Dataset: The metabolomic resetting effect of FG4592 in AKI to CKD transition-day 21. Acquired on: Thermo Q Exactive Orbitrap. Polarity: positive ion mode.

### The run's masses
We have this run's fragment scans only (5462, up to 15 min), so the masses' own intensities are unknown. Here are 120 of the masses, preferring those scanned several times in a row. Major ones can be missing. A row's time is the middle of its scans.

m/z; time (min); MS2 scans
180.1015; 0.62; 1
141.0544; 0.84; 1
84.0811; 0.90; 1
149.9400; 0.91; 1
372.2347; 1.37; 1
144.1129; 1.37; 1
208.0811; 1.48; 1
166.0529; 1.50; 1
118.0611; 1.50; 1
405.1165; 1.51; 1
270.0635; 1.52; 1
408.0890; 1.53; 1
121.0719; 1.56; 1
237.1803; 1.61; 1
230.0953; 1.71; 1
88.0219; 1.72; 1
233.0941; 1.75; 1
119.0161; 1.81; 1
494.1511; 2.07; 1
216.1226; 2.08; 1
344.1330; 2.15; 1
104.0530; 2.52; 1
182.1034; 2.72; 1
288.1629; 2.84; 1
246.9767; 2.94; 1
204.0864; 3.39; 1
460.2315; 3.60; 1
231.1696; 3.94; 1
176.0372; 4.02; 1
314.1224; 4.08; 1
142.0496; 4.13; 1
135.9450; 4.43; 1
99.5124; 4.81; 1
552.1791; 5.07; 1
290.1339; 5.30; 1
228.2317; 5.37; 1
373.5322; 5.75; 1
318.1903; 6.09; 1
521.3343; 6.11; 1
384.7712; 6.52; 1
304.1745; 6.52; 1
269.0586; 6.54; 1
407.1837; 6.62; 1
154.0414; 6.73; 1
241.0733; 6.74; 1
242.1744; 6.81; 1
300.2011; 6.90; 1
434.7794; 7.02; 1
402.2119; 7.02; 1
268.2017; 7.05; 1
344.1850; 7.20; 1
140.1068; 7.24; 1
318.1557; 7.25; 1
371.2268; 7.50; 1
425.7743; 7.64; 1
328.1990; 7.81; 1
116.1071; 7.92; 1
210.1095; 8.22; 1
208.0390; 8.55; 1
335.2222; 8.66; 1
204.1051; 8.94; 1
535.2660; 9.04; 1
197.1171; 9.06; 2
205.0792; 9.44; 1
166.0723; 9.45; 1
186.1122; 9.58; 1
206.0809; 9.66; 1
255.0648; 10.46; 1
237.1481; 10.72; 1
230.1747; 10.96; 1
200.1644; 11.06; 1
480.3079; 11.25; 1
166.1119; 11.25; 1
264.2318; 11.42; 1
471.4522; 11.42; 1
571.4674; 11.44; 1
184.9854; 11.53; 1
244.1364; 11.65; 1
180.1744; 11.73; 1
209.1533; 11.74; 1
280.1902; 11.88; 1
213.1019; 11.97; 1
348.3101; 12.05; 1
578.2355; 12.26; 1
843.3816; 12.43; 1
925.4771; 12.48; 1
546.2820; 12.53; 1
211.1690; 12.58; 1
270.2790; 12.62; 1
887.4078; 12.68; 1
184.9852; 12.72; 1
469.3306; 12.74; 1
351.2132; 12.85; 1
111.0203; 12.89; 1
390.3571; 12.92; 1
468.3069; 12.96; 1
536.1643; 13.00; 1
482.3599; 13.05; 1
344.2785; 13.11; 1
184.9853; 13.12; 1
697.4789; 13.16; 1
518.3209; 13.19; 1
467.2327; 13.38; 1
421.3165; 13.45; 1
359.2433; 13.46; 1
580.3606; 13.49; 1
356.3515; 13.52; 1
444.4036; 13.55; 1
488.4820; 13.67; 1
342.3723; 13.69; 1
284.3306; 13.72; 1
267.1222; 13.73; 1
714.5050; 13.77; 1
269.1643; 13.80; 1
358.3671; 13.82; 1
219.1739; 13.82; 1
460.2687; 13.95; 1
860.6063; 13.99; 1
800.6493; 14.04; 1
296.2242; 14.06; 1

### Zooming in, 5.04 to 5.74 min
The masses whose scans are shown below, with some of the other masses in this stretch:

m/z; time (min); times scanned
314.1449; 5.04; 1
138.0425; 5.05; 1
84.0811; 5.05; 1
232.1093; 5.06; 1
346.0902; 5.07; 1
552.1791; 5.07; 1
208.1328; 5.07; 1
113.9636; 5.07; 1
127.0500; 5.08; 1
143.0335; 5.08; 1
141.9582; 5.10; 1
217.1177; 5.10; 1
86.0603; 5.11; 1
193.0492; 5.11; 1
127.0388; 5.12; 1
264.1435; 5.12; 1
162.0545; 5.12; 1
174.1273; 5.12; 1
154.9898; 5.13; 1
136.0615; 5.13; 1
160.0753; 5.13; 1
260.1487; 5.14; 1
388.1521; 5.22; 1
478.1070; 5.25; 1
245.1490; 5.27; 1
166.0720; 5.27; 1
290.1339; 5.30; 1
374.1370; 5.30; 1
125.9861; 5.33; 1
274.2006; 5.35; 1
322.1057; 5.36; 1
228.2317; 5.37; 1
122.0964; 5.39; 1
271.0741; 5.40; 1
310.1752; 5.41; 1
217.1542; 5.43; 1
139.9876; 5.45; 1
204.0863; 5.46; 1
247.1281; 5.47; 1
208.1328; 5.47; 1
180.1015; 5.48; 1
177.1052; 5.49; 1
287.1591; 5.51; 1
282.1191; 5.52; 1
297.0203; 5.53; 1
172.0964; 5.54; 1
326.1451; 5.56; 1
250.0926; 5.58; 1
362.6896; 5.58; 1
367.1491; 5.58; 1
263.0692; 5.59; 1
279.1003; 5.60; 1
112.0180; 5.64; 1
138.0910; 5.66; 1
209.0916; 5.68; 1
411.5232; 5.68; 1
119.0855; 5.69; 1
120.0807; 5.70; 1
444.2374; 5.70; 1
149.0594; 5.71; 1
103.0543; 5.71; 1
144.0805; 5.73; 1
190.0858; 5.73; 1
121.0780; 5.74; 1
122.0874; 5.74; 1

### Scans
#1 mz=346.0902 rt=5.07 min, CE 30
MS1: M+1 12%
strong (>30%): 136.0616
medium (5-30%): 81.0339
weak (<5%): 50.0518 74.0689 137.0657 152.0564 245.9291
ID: Tentatively COP(=O)(O)OC1CC(n2cnc3c(N)ncnc32)OC1CO or a related isomer (C11H16N5O6P, [M+H]+). (p = 0.51).
Peak assignments: 81.0339: C5H5O+
Possible structures for C11H16N5O6P [M+H]+ (probability): COP(=O)(O)OC1CC(n2cnc3c(N)ncnc32)OC1CO, p=0.41; COP(=O)(O)OCC1OC(n2cnc3c(N)ncnc32)CC1O, p=0.06; other, p=0.53

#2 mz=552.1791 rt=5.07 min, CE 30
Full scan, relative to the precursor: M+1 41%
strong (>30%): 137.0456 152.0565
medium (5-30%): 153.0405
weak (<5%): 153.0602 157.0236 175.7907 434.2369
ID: Fragments with one fitting formula: 137.0456 C5H5N4O+. Ranked ion formulas (unconfirmed): C26H24F2N7O5+, score 0.50; C23H25F3N7O6+, score 0.49. Top candidate: [M+H]+ of C26H23F2N7O5.

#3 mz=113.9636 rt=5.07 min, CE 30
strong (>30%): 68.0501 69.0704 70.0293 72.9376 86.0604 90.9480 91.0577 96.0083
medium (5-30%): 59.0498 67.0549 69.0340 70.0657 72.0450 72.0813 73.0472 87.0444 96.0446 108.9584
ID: Not annotated. The spectrum may be mixed.

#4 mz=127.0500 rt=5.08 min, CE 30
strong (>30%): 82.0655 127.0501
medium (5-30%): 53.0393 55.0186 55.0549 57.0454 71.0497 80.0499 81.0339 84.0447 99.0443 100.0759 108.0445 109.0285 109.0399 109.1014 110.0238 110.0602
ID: Ion C5H7N2O2+, likely [M+H]+ of C5H6N2O2; structure open. The spectrum may be mixed.

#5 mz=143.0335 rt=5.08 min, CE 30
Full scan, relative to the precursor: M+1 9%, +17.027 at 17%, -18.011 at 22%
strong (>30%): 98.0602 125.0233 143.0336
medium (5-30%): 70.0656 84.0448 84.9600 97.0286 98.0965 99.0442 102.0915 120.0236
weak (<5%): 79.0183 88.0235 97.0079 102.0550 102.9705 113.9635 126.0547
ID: Mass differences fit H2O to 125.0233, CO2 to 99.0442, CH2O2 to 97.0286. Fragments with one fitting formula: 125.0233 C6H5O3+, 99.0442 C5H7O2+, 97.0286 C5H5O2+, 79.0183 C5H3O+.

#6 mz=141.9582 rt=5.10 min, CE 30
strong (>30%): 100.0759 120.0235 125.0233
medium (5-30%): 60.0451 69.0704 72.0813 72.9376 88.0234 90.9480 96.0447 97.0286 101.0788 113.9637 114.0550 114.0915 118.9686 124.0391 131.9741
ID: Mass differences fit CO to 113.9637.

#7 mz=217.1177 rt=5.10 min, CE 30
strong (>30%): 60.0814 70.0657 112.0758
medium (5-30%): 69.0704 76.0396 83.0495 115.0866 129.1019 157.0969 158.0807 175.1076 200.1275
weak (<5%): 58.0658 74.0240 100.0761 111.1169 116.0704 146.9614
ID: Likely 2,5-Bis(acetylamino)pentanoic acid, CC(=O)NCCCC(NC(C)=O)C(=O)O (C9H16N2O4, [M+H]+). (p = 0.85) Class: Carboxylic acids and derivatives. The spectrum may be mixed.
Peak assignments: 60.0814: C3H10N+; 69.0704: C5H9+; 70.0657: C4H8N+; 76.0396: C2H6NO2+; 83.0495: C5H7O+; 112.0758: C6H10NO+; 115.0866: C5H11N2O+; 129.1019: C6H13N2O+ (C3H4O3 lost); 157.0969: C7H13N2O2+ (C2H4O2 lost); 158.0807: C7H12NO3+ (C2H5NO lost); 175.1076: C7H15N2O3+ (C2H2O lost)
Possible structures for C9H16N2O4 [M+H]+ (probability): 2,5-Bis(acetylamino)pentanoic acid, CC(=O)NCCCC(NC(C)=O)C(=O)O, p=0.85; other, p=0.15

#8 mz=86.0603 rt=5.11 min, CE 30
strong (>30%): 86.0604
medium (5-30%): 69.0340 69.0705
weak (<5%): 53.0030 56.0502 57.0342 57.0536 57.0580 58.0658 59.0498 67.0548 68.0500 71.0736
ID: Mass differences fit NH3 to 69.0340. Fragments with one fitting formula: 69.0340 C4H5O+, 68.0500 C4H6N+. The spectrum may be mixed.

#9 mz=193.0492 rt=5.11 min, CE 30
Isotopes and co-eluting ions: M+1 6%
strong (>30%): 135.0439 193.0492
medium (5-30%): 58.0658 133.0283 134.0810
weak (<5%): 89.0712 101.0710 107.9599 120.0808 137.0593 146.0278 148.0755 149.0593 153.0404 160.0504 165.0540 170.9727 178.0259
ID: Ion C10H9O4+, likely [M+H]+ of C10H8O4; structure open. (p = 0.74).
Peak assignments: 133.0283: C8H5O2+ (C2H4O2 lost); 135.0439: C8H7O2+ (C2H2O2 lost); 149.0593: C9H9O2+ (CO2 lost); 165.0540: C9H9O3+ (CO lost); 193.0492: C10H9O4+ precursor

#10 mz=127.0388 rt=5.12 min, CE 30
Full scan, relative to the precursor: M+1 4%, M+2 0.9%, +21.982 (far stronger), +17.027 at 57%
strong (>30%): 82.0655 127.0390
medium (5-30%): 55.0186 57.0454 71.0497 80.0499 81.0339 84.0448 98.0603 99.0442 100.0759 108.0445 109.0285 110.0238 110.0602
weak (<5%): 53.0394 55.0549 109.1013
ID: Mass differences fit H2O to 109.0285, CO to 99.0442, CH2O2 to 81.0339, C2H2O3 to 53.0394. Fragments with one fitting formula: 109.0285 C6H5O2+, 99.0442 C5H7O2+, 81.0339 C5H5O+, 71.0497 C4H7O+.

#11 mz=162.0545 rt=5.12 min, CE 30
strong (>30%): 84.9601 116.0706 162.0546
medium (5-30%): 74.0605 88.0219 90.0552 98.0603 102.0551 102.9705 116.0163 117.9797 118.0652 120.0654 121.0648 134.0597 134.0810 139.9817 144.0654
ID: Ion C9H8NO2+, likely [M+H]+ of C9H7NO2; structure open. The spectrum may be mixed.

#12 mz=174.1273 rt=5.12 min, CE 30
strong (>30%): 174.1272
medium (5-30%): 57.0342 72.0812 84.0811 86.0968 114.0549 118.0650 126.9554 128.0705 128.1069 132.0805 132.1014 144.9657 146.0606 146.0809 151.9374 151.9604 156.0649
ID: Ion formula probably C12H16N+. The spectrum may be mixed.

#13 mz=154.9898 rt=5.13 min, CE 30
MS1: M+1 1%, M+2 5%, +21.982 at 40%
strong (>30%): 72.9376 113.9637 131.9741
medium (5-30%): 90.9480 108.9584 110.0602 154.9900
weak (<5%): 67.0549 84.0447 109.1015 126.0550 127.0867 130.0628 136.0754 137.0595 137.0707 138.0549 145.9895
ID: Reads as inorganic or metal-containing ion. (p = 0.80)

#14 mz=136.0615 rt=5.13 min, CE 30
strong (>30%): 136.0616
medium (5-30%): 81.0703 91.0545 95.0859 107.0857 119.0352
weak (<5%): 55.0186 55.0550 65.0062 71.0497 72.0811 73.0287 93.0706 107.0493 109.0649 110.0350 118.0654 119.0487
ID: Ion formula probably C5H6N5+. Possibly formed in the source. The spectrum may be mixed.

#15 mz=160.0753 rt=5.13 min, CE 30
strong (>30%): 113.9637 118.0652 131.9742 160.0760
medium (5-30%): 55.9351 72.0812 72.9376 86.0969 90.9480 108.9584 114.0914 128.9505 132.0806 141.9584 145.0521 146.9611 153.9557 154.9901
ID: Ion formula probably C10H10NO+. A better scan would help confirm this. Much of the strong signal is not assigned to this ion. The spectrum may be mixed.

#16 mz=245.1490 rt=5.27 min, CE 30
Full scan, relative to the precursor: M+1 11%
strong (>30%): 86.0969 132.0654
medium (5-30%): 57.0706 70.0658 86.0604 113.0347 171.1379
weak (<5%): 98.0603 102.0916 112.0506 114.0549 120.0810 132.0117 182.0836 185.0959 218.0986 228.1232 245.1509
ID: Ion C11H21N2O4+, likely [M+H]+ of C11H20N2O4; structure open. (p = 0.97). Class: Carboxylic acids and derivatives.
Peak assignments: 57.0706: C4H9+; 70.0658: C4H8N+; 86.0604: C4H8NO+; 86.0969: C5H12N+; 113.0347: C4H5N2O2+; 132.0654: C5H10NO3+; 171.1379: C10H19O2+ (CH2N2O2 lost); 245.1509: C11H21N2O4+ precursor
Possible structures for C11H20N2O4 [M+H]+ (probability): CC(C)CC(N)C(=O)N1CC(O)CC1C(=O)O, p=0.14; isoleucyl-hydroxyproline, CCC(C)C(N)C(=O)N1CC(O)CC1C(=O)O, p=0.10; other, p=0.76

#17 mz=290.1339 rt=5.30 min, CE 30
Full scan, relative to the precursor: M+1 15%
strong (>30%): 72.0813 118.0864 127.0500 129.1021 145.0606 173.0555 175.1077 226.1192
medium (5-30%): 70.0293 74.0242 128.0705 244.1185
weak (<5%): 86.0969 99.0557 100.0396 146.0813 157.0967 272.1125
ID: Ion C11H20N3O6+, likely [M+H]+ of C11H19N3O6; structure open. (p = 0.98).
Peak assignments: 70.0293: C3H4NO+; 72.0813: C4H10N+; 74.0242: C2H4NO2+; 86.0969: C5H12N+; 100.0396: C4H6NO2+; 118.0864: C5H12NO2+; 127.0500: C5H7N2O2+; 128.0705: C6H10NO2+; 129.1021: C6H13N2O+; 145.0606: C5H9N2O3+; 146.0813: C6H12NO3+; 157.0967: C7H13N2O2+; 173.0555: C6H9N2O4+; 175.1077: C7H15N2O3+; 226.1192: C10H16N3O3+ (CH2O2 + H2O lost)
Possible structures for C11H19N3O6 [M+H]+ (probability): Asp-Gly-Val, CC(C)C(NC(=O)CNC(=O)C(N)CC(=O)O)C(=O)O, p=0.14; CC(C)C(NC(=O)CNC(=O)CC(N)C(=O)O)C(=O)O (in silico), p=0.04; other, p=0.82

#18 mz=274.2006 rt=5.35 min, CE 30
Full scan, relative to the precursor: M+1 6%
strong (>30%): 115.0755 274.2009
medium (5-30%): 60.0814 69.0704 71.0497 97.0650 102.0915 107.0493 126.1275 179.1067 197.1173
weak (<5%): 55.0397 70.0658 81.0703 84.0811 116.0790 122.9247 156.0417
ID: Ion formula C14H28NO4+; adduct and structure open. (p = 0.94).
Peak assignments: 60.0814: C3H10N+; 69.0704: C5H9+; 71.0497: C4H7O+; 97.0650: C6H9O+; 102.0915: C5H12NO+; 107.0493: C7H7O+; 115.0755: C6H11O2+; 126.1275: C8H16N+; 179.1067: C11H15O2+; 197.1173: C11H17O3+; 274.2009: C14H28NO4+ precursor

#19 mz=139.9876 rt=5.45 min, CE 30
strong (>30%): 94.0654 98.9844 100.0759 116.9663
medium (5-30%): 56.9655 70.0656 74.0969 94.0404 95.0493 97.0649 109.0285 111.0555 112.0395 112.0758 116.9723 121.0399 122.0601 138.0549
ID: No annotation. The spectrum may be mixed.

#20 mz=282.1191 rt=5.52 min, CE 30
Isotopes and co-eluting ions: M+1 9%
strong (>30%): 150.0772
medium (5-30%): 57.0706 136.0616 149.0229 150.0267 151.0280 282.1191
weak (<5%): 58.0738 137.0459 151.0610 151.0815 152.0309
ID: Ion formula C11H16N5O4+; adduct and structure open. (p = 1.00). Class: Purine nucleosides.
Peak assignments: 57.0706: C4H9+; 136.0616: C5H6N5+; 149.0229: C8H5O3+; 150.0772: C6H8N5+; 282.1191: C11H16N5O4+ precursor

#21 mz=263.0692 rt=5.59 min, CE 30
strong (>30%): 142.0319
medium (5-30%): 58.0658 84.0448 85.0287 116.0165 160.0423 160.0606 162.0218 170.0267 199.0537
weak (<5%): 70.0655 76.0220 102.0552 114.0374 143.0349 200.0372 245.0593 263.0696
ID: Ion C9H15N2O5S+, likely [M+H]+ of C9H14N2O5S; structure open. (p = 0.84). Class: Carboxylic acids and derivatives.
Peak assignments: 58.0658: C3H8N+; 76.0220: C2H6NS+; 84.0448: C4H6NO+; 85.0287: C4H5O2+; 114.0374: C5H8NS+; 116.0165: C4H6NOS+; 142.0319: C6H8NOS+; 160.0423: C6H10NO2S+; 160.0606: C6H10NO4+; 162.0218: C5H8NO3S+; 170.0267: C7H8NO2S+ (C2H7NO3 lost); 199.0537: C8H11N2O2S+ (CH2O2 + H2O lost); 245.0593: C9H13N2O4S+ (H2O lost); 263.0696: C9H15N2O5S+ precursor
Possible structures for C9H14N2O5S [M+H]+ (probability): O=CCCC(=O)NC(CS)C(=O)NCC(=O)O (in silico), p=0.20; other, p=0.80

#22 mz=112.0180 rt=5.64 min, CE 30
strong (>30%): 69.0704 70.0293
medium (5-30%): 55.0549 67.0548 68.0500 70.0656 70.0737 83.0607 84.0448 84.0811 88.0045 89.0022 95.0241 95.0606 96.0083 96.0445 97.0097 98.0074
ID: Not annotated. The spectrum may be mixed.

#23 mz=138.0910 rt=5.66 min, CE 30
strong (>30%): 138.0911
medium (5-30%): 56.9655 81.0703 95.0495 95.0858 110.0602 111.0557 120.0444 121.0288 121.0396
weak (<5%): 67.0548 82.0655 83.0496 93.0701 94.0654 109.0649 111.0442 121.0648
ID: Ion formula C8H12NO+; adduct and structure open. (p = 0.93).
Peak assignments: 67.0548: C5H7+ (C3H5NO lost); 81.0703: C6H9+ (C2H3NO lost); 82.0655: C5H8N+ (C3H4O lost); 83.0496: C5H7O+ (C3H5N lost); 93.0701: C7H9+ (CH3NO lost); 94.0654: C6H8N+ (C2H4O lost); 95.0495: C6H7O+ (C2H5N lost); 95.0858: C7H11+ (HNCO lost); 109.0649: C7H9O+ (CH3N lost); 110.0602: C6H8NO+ (C2H4 lost); 121.0648: C8H9O+ (NH3 lost); 138.0911: C8H12NO+ precursor
Possible structures for C8H11NO [M+H]+ (probability): Tyramine, NCCc1ccc(O)cc1, p=0.08; 4-Methoxybenzylamine, COc1ccc(CN)cc1, p=0.03; other, p=0.89

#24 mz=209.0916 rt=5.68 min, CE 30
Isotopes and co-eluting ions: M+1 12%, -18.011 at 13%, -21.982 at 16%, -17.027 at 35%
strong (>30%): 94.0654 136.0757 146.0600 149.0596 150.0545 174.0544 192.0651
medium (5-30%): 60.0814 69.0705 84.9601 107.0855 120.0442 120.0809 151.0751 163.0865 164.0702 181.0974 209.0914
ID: Level 3: C10H12N2O3 | [M+H]+ | Kynurenine or isomer | Nc1ccccc1C(=O)CC(N)C(=O)O. Compound class: Organic oxygen compounds / Organooxygen compounds.
Peak assignments: 94.0654: C6H8N+; 120.0442: C7H6NO+ (C3H7NO2 lost); 136.0757: C8H10NO+ (C2H3NO2 lost); 146.0600: C9H8NO+ (CH5NO2 lost); 150.0545: C8H8NO2+ (C2H5NO lost); 163.0865: C9H11N2O+ (CH2O2 lost); 164.0702: C9H10NO2+ (CH3NO lost); 174.0544: C10H8NO2+ (H2O + NH3 lost); 192.0651: C10H10NO3+ (NH3 lost); 209.0914: C10H13N2O3+ precursor

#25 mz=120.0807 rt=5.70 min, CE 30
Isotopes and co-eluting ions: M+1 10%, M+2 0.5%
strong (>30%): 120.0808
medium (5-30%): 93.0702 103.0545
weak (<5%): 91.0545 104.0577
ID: Ion formula C8H10N+; adduct and structure open. (p = 1.00).
Peak assignments: 91.0545: C7H7+ (CH3N lost); 93.0702: C7H9+ (HCN lost); 103.0545: C8H7+ (NH3 lost); 120.0808: C8H10N+ precursor

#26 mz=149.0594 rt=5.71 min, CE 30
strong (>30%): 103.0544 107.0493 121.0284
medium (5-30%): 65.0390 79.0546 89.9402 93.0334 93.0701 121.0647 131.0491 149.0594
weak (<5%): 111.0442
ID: Ion formula C9H9O2+; adduct and structure open. (p = 1.00).
Peak assignments: 65.0390: C5H5+ (C4H4O2 lost); 79.0546: C6H7+ (C3H2O2 lost); 93.0334: C6H5O+ (C3H4O lost); 93.0701: C7H9+ (C2O2 lost); 103.0544: C8H7+ (CH2O2 lost); 107.0493: C7H7O+ (C2H2O lost); 111.0442: C6H7O2+ (C3H2 lost); 121.0284: C7H5O2+ (C2H4 lost); 121.0647: C8H9O+ (CO lost); 131.0491: C9H7O+ (H2O lost); 149.0594: C9H9O2+ precursor

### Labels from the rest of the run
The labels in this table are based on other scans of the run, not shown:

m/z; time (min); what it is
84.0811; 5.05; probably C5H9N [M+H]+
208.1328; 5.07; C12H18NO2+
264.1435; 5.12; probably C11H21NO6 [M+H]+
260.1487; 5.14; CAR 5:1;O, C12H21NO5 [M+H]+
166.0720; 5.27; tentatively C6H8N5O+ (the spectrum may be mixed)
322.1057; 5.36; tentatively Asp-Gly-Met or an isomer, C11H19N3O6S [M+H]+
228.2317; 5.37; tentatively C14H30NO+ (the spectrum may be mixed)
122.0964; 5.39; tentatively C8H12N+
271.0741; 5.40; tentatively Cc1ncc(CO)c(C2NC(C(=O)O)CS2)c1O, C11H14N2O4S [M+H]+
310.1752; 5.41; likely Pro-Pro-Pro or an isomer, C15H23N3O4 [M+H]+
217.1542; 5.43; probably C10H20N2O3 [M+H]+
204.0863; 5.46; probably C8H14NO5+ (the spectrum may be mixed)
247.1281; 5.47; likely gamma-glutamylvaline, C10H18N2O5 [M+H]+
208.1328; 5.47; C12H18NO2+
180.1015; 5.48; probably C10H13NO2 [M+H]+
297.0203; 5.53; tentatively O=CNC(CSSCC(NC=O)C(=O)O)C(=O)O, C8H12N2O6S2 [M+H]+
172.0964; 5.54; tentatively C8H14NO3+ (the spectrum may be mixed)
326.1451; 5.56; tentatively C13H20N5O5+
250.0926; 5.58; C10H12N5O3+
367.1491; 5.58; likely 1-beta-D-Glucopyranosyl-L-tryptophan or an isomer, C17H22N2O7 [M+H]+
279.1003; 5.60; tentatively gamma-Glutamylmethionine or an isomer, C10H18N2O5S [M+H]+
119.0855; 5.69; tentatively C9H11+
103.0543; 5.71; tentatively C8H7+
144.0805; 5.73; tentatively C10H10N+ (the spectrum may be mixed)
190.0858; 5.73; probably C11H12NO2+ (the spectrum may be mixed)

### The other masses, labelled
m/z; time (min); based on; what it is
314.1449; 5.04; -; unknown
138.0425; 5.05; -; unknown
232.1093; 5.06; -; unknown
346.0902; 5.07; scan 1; tentatively COP(=O)(O)OC1CC(n2cnc3c(N)ncnc32)OC1CO or an isomer, C11H16N5O6P [M+H]+
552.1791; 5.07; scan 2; unknown
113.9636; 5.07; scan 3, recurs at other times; unknown (perhaps background, or a peak's tail)
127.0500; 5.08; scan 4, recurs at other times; probably C5H6N2O2 [M+H]+ (the spectrum may be mixed) (perhaps background, or a peak's tail)
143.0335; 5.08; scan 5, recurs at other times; unknown (perhaps background, or a peak's tail)
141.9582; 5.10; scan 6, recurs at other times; unknown (perhaps background, or a peak's tail)
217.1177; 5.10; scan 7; likely 2,5-Bis(acetylamino)pentanoic acid, C9H16N2O4 [M+H]+ (the spectrum may be mixed)
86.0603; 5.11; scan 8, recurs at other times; unknown (perhaps background, or a peak's tail)
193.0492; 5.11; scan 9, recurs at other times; probably C10H8O4 [M+H]+ (perhaps background, or a peak's tail)
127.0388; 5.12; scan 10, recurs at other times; unknown (perhaps background, or a peak's tail)
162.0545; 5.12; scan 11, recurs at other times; probably C9H7NO2 [M+H]+ (the spectrum may be mixed) (perhaps background, or a peak's tail)
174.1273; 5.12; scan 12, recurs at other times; tentatively C12H16N+ (the spectrum may be mixed) (perhaps background, or a peak's tail)
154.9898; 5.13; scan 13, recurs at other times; probably an inorganic or metal-containing ion (perhaps background, or a peak's tail)
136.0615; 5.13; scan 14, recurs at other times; tentatively C5H6N5+ (the spectrum may be mixed) (perhaps background, or a peak's tail)
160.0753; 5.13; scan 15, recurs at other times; tentatively C10H10NO+ (the spectrum may be mixed) (perhaps background, or a peak's tail)
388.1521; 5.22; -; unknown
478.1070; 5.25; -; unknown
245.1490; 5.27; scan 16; probably C11H20N2O4 [M+H]+
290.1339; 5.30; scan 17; probably C11H19N3O6 [M+H]+
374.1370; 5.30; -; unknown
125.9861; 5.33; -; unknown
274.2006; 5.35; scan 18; C14H28NO4+
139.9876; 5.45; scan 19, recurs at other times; unknown (perhaps background, or a peak's tail)
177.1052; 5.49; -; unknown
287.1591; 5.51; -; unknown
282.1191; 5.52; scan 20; C11H16N5O4+
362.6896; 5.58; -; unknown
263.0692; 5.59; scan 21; probably C9H14N2O5S [M+H]+
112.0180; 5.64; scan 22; unknown
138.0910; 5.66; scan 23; C8H12NO+
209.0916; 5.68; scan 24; tentatively Kynurenine or an isomer, C10H12N2O3 [M+H]+
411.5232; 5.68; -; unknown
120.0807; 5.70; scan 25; C8H10N+
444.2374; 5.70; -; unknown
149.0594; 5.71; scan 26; C9H9O2+
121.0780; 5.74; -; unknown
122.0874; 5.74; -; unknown